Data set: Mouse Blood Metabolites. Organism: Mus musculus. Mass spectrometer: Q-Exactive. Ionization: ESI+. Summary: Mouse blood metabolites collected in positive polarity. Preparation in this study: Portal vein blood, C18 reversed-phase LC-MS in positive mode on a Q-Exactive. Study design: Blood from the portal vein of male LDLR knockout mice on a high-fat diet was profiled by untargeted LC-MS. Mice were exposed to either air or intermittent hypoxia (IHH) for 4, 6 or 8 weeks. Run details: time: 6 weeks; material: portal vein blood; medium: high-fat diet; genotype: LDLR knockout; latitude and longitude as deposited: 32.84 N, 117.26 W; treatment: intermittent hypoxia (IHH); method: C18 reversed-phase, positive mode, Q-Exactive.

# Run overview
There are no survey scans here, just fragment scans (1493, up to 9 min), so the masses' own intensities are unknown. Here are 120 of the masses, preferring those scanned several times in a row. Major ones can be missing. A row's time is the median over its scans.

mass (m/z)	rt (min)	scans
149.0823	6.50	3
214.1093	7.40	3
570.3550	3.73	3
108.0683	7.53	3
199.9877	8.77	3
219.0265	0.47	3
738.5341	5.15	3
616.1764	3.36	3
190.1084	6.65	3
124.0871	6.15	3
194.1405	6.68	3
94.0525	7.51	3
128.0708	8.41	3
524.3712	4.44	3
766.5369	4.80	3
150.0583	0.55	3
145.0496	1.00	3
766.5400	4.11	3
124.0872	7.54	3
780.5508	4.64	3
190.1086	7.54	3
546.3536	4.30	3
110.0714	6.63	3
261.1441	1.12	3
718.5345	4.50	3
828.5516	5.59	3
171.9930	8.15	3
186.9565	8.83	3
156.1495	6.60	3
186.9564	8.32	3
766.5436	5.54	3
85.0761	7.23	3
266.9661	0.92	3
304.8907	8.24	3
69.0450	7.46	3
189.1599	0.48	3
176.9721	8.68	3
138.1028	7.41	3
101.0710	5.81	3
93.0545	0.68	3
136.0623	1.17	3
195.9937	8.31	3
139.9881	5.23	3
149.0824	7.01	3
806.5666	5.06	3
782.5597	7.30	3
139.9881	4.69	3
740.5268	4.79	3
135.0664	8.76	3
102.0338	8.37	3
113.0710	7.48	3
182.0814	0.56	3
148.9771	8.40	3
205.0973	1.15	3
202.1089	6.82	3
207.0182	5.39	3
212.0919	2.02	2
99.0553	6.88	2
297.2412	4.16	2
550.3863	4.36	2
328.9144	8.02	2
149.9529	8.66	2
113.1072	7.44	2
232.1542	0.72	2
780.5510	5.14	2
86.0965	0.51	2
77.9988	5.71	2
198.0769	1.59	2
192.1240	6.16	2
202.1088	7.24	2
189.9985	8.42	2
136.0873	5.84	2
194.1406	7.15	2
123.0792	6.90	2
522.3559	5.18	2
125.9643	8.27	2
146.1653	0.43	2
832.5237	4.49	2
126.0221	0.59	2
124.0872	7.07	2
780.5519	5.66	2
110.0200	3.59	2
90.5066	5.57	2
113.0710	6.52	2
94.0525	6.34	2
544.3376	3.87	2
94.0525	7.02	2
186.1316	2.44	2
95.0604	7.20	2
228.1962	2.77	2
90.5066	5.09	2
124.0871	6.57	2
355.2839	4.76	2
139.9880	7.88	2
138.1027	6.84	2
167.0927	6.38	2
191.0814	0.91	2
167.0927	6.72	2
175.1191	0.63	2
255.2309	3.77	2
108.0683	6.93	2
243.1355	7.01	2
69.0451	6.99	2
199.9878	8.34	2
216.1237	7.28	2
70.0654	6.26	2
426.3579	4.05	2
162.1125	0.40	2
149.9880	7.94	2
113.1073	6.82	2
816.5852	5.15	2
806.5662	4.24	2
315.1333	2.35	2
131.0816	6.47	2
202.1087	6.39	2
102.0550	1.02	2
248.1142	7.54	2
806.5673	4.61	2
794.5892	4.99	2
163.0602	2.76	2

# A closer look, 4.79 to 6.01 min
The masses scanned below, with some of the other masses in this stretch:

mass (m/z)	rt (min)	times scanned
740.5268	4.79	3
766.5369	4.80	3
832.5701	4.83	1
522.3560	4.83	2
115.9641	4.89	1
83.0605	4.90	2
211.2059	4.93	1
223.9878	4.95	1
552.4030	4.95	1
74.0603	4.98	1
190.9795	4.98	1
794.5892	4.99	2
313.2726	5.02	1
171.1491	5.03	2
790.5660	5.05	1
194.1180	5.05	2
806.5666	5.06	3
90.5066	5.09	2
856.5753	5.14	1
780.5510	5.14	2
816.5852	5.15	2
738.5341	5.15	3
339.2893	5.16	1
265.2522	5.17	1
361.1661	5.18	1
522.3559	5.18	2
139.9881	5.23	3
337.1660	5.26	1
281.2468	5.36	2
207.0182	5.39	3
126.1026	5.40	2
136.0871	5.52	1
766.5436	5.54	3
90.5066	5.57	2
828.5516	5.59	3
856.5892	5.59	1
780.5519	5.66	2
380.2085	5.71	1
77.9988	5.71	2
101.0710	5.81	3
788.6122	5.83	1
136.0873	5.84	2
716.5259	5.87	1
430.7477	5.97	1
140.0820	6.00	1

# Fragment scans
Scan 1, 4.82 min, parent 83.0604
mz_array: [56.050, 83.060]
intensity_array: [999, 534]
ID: Tentatively Fomepizole, Cc1cn[nH]c1 (C4H6N2, [M+H]+). Confidence 0.60.
Candidates for C4H6N2 [M+H]+, with the chance of each:
  Fomepizole, Cc1cn[nH]c1 60%
  4-methylimidazole, Cc1cnc[nH]1 5%
  other 35%
Peak assignments:
  56.050 = C3H6N+ (loss of HCN)
  83.060 = C4H7N2+ precursor

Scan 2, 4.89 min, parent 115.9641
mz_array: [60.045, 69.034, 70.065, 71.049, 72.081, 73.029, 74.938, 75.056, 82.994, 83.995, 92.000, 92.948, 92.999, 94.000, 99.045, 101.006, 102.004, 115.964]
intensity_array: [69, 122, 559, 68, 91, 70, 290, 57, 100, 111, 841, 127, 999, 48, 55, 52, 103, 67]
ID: No annotation.

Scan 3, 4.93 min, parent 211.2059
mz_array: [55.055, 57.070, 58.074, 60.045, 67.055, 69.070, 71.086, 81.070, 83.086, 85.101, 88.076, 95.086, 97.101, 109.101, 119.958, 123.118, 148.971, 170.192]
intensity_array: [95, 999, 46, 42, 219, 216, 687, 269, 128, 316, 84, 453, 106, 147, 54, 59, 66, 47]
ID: Tentatively Myristic acid, CCCCCCCCCCCCCC(=O)O or a related isomer (C14H28O2, [M+H-H2O]+). Confidence 0.59.
Peak assignments:
  55.055 = C4H7+
  57.070 = C4H9+
  67.055 = C5H7+
  69.070 = C5H9+
  71.086 = C5H11+
  81.070 = C6H9+
  83.086 = C6H11+
  85.101 = C6H13+
  95.086 = C7H11+
  97.101 = C7H13+
  109.101 = C8H13+

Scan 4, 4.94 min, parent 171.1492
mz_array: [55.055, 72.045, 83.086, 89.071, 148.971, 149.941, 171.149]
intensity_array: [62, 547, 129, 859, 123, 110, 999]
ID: Ion C9H19N2O+, likely [M+H]+ of C9H18N2O; structure open. Confidence 0.88.
Candidates for C9H18N2O [M+H]+, with the chance of each:
  3-Cyclohexyl-1,1-dimethylurea, CN(C)C(=O)NC1CCCCC1 27%
  other 73%
Peak assignments:
  55.055 = C4H7+
  72.045 = C3H6NO+ (loss of C6H13N)
  83.086 = C6H11+ (loss of C3H8N2O)
  89.071 = C3H9N2O+ (loss of C6H10)
  171.149 = C9H19N2O+ precursor

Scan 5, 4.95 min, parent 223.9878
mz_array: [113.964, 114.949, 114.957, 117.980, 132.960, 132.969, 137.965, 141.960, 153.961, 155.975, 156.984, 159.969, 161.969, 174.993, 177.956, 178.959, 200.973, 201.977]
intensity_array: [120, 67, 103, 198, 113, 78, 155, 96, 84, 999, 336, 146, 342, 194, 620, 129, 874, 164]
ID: Reads as inorganic or metal-containing ion. Confidence 0.80.

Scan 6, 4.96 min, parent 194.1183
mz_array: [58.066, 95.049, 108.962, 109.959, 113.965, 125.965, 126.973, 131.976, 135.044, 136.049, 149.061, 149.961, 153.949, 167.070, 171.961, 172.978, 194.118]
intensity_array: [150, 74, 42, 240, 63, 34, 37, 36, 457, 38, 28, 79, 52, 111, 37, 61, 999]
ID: Ion formula probably C11H16NO2+. Confidence 0.88.
Candidates for C11H16NO2 [M]+, with the chance of each:
  (4-carboxyphenyl)methyl-trimethylazanium, C[N+](C)(C)Cc1ccc(C(=O)O)cc1 26%
  (3-carboxyphenyl)methyl-trimethylazanium, C[N+](C)(C)Cc1cccc(C(=O)O)c1 3%
  other 71%
Peak assignments:
  58.066 = C3H8N+
  95.049 = C6H7O+ (loss of C5H9NO)
  135.044 = C8H7O2+ (loss of C3H9N)
  194.118 = C11H16NO2+ precursor

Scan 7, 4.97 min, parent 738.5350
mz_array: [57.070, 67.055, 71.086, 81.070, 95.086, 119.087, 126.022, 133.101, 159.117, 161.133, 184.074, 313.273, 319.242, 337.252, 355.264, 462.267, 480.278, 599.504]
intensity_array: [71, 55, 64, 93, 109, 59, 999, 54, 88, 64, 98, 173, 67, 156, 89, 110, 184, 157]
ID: By mass alone: 161.133 C12H17+, 159.117 C12H15+, 133.101 C10H13+, 119.087 C9H11+, 95.086 C7H11+, 81.070 C6H9+, 71.086 C5H11+, 67.055 C5H7+, 57.070 C4H9+.

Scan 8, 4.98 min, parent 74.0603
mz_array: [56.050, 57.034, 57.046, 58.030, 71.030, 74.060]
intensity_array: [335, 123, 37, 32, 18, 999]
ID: Ion C3H8NO+, likely [M+H]+ of C3H7NO; structure open. Confidence 0.95.
Candidates for C3H7NO [M+H]+, with the chance of each:
  Aminoacetone, CC(=O)CN 42%
  Acetone oxime, CC(C)=NO 6%
  N-Methylacetamide, CNC(C)=O 3%
  3-Aminopropanal, NCCC=O 3%
  other 46%
Peak assignments:
  56.050 = C3H6N+ (loss of H2O)
  57.034 = C3H5O+ (loss of NH3)
  58.030 = C2H4NO+ (loss of CH4)
  74.060 = C3H8NO+ precursor

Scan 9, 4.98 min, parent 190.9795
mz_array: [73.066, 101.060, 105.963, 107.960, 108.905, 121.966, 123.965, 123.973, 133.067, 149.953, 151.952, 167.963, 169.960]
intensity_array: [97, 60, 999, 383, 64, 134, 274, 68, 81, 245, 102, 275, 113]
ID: Reads as inorganic or metal-containing ion. Confidence 0.80.

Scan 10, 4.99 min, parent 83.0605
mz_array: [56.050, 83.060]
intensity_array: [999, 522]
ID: Ion C4H7N2+, likely [M+H]+ of C4H6N2; structure open. Confidence 0.83.
Candidates for C4H6N2 [M+H]+, with the chance of each:
  Fomepizole, Cc1cn[nH]c1 15%
  4-methylimidazole, Cc1cnc[nH]1 8%
  1-Methylimidazole, Cn1ccnc1 8%
  2-Methylimidazole, Cc1ncc[nH]1 4%
  other 65%
Peak assignments:
  56.050 = C3H6N+ (loss of HCN)
  83.060 = C4H7N2+ precursor

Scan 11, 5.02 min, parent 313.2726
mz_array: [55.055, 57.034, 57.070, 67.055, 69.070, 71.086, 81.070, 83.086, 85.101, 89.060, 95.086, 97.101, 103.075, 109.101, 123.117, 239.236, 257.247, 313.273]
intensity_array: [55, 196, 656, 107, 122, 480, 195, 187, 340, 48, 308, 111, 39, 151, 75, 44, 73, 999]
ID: Ion formula probably C19H37O3+. A better scan would help confirm this. Confidence 0.51.
Peak assignments:
  55.055 = C4H7+
  57.034 = C3H5O+
  57.070 = C4H9+
  67.055 = C5H7+
  69.070 = C5H9+
  71.086 = C5H11+
  81.070 = C6H9+
  83.086 = C6H11+
  85.101 = C6H13+
  95.086 = C7H11+
  97.101 = C7H13+
  103.075 = C5H11O2+
  109.101 = C8H13+
  123.117 = C9H15+
  239.236 = C16H31O+ (loss of C3H6O2)
  257.247 = C16H33O2+ (loss of C3H4O)
  313.273 = C19H37O3+ precursor

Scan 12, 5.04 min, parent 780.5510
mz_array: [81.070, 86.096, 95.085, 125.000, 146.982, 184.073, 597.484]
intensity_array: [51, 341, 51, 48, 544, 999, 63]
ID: A weak lead: PC 36:5, C44H78NO8P, [M+H]+. Confidence 0.68.
Peak assignments:
  81.070 = C6H9+
  86.096 = C5H12N+
  95.085 = C7H11+
  125.000 = C2H6O4P+
  184.073 = C5H15NO4P+

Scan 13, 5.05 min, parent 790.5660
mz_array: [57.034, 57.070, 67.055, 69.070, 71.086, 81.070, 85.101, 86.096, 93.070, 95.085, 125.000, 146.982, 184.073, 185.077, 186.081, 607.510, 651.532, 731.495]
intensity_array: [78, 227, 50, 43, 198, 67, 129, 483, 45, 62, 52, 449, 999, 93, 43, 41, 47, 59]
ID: By mass alone: 95.085 C7H11+, 86.096 C5H12N+, 85.101 C6H13+, 81.070 C6H9+, 71.086 C5H11+, 67.055 C5H7+, 57.070 C4H9+, 57.034 C3H5O+.

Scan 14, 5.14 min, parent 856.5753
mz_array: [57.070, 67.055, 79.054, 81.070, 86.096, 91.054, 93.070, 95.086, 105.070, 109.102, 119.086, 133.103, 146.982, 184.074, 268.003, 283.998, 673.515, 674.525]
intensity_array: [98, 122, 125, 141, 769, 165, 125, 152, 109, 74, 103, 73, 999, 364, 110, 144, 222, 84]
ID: Ion formula probably C48H84NNaO8P+. Confidence 0.59. Likely class: Glycerophospholipids.
Peak assignments:
  57.070 = C4H9+
  67.055 = C5H7+
  79.054 = C6H7+
  81.070 = C6H9+
  86.096 = C5H12N+
  91.054 = C7H7+
  93.070 = C7H9+
  95.086 = C7H11+
  105.070 = C8H9+
  109.102 = C8H13+
  119.086 = C9H11+
  146.982 = C2H5NaO4P+

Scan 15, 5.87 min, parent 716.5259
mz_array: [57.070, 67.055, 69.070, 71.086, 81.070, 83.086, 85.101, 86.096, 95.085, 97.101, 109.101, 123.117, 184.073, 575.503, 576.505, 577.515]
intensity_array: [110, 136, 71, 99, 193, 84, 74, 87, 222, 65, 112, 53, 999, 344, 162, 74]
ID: Composition C39H75NO8P+; not identified further. Confidence 0.93. Likely class: Glycerophospholipids. A better scan would help confirm this.
Peak assignments:
  57.070 = C4H9+
  67.055 = C5H7+
  69.070 = C5H9+
  71.086 = C5H11+
  81.070 = C6H9+
  83.086 = C6H11+
  85.101 = C6H13+
  86.096 = C5H12N+
  95.085 = C7H11+
  97.101 = C7H13+
  109.101 = C8H13+
  123.117 = C9H15+
  184.073 = C5H15NO4P+
  575.503 = C37H67O4+

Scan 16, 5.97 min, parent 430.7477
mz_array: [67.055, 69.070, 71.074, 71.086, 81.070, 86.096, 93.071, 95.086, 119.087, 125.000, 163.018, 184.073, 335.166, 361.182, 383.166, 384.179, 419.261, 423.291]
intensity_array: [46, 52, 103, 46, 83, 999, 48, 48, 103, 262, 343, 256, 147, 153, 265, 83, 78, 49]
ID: By mass alone: 86.096 C5H12N+, 81.070 C6H9+, 69.070 C5H9+.

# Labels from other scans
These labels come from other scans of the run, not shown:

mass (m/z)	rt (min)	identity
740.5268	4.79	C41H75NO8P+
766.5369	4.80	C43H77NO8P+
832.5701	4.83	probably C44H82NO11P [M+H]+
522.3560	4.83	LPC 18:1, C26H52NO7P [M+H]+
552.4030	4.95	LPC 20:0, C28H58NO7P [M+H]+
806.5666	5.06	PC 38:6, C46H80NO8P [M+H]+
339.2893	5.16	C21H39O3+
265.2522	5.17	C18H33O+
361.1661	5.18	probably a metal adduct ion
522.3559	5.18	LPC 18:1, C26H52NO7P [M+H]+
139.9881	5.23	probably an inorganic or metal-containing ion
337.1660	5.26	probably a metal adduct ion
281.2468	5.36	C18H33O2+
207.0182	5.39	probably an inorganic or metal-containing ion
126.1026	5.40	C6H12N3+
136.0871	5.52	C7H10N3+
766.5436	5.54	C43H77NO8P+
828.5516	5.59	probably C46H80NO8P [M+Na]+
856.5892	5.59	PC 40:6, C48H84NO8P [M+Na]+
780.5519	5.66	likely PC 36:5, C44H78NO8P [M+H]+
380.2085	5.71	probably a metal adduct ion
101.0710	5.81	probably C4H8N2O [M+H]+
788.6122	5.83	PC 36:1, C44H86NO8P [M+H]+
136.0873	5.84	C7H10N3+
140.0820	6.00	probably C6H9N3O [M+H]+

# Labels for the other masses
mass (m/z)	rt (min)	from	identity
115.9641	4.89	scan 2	unknown
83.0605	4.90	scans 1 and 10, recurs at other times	tentatively Fomepizole, C4H6N2 [M+H]+ (perhaps background, or a peak's tail)
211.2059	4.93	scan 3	tentatively Myristic acid or an isomer, C14H28O2 [M+H-H2O]+
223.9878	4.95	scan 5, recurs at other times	probably an inorganic or metal-containing ion (perhaps background, or a peak's tail)
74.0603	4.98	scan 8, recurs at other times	probably C3H7NO [M+H]+ (perhaps background, or a peak's tail)
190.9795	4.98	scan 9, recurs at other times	probably an inorganic or metal-containing ion (perhaps background, or a peak's tail)
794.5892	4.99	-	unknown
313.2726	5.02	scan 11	tentatively C19H37O3+
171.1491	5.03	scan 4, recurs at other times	probably C9H18N2O [M+H]+ (perhaps background, or a peak's tail)
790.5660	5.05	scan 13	unknown
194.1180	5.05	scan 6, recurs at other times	tentatively C11H16NO2+ (perhaps background, or a peak's tail)
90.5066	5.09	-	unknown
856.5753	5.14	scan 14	tentatively C48H84NNaO8P+
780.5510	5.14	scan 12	tentatively PC 36:5, C44H78NO8P [M+H]+
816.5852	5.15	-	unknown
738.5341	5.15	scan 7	unknown
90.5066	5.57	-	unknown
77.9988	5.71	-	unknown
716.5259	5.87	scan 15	probably C39H75NO8P+
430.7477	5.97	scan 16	unknown